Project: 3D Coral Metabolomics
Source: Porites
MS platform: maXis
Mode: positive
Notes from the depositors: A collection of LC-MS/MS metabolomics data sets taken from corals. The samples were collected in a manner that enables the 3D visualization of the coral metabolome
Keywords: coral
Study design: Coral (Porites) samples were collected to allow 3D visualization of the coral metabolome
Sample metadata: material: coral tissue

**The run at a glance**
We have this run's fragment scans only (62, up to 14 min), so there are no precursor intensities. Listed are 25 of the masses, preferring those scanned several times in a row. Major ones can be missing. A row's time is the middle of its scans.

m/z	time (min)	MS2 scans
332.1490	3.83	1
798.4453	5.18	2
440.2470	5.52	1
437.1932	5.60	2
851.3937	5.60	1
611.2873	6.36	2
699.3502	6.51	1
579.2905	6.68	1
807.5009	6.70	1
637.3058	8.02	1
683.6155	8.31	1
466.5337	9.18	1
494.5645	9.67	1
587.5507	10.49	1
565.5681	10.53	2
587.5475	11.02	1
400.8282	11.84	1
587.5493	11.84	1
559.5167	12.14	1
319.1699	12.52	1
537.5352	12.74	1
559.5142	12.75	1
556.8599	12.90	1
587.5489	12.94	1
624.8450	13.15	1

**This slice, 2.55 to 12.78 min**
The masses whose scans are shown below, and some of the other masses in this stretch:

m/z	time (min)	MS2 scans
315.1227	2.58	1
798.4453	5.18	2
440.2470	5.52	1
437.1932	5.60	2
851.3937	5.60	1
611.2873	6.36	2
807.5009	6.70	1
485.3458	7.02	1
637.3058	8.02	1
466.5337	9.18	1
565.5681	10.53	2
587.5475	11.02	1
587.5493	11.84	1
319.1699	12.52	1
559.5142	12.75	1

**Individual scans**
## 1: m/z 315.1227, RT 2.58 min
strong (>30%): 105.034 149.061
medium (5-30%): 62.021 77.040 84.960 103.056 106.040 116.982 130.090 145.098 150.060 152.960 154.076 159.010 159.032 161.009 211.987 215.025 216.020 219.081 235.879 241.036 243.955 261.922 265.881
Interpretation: Tentatively Diethylene glycol dibenzoate, O=C(OCCOCCOC(=O)c1ccccc1)c1ccccc1 or a related isomer (C18H18O5, [M+H]+).

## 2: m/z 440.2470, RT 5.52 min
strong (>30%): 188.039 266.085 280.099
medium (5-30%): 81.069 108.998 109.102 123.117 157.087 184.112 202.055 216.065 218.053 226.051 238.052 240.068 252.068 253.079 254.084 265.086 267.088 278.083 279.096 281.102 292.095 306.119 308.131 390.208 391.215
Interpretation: Low-mass fragments fit 123.117 C9H15+, 109.102 C8H13+. No confident formula. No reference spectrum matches.

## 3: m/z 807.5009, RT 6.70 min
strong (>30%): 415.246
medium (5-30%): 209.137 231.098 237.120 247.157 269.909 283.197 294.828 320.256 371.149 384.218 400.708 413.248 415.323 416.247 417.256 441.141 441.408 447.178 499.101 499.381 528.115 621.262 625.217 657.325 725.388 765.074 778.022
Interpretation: Tentative composition C46H72NaO10+.
Fragment ions:
  209.137 = C9H21O5+
  231.098 = C12H16NaO3+
  415.323 = C27H43O3+
  447.178 = C25H28NaO6+
  499.381 = C32H51O4+

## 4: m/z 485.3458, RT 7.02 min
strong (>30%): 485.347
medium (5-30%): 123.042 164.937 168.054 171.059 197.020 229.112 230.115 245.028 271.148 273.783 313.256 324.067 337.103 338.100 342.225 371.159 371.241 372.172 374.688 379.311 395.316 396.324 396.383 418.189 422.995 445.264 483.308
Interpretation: Tentative composition C25H50NaO7+. This ion alone may not settle the call.

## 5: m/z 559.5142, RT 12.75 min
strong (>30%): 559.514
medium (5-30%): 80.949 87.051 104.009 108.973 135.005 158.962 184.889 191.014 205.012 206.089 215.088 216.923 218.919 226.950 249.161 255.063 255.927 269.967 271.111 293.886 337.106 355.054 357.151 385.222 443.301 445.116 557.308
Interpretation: Tentative composition C34H68N2NaO2+. This ion alone may not settle the call. Much of the strong signal is not assigned to this ion.

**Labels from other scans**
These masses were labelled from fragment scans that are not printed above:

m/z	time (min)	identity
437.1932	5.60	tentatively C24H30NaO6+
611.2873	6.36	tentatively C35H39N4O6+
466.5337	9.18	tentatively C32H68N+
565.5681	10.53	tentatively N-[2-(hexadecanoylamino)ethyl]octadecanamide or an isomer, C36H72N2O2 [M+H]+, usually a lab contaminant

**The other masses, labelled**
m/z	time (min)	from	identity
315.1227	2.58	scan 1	tentatively Diethylene glycol dibenzoate or an isomer, C18H18O5 [M+H]+, usually a lab contaminant
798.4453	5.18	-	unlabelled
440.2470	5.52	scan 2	unlabelled
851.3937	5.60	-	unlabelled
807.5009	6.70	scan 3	tentatively C46H72NaO10+
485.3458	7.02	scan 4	tentatively C25H50NaO7+
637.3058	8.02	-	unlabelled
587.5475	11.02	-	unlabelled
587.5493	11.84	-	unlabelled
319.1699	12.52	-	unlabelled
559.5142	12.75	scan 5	tentatively C34H68N2NaO2+ (the spectrum may be mixed)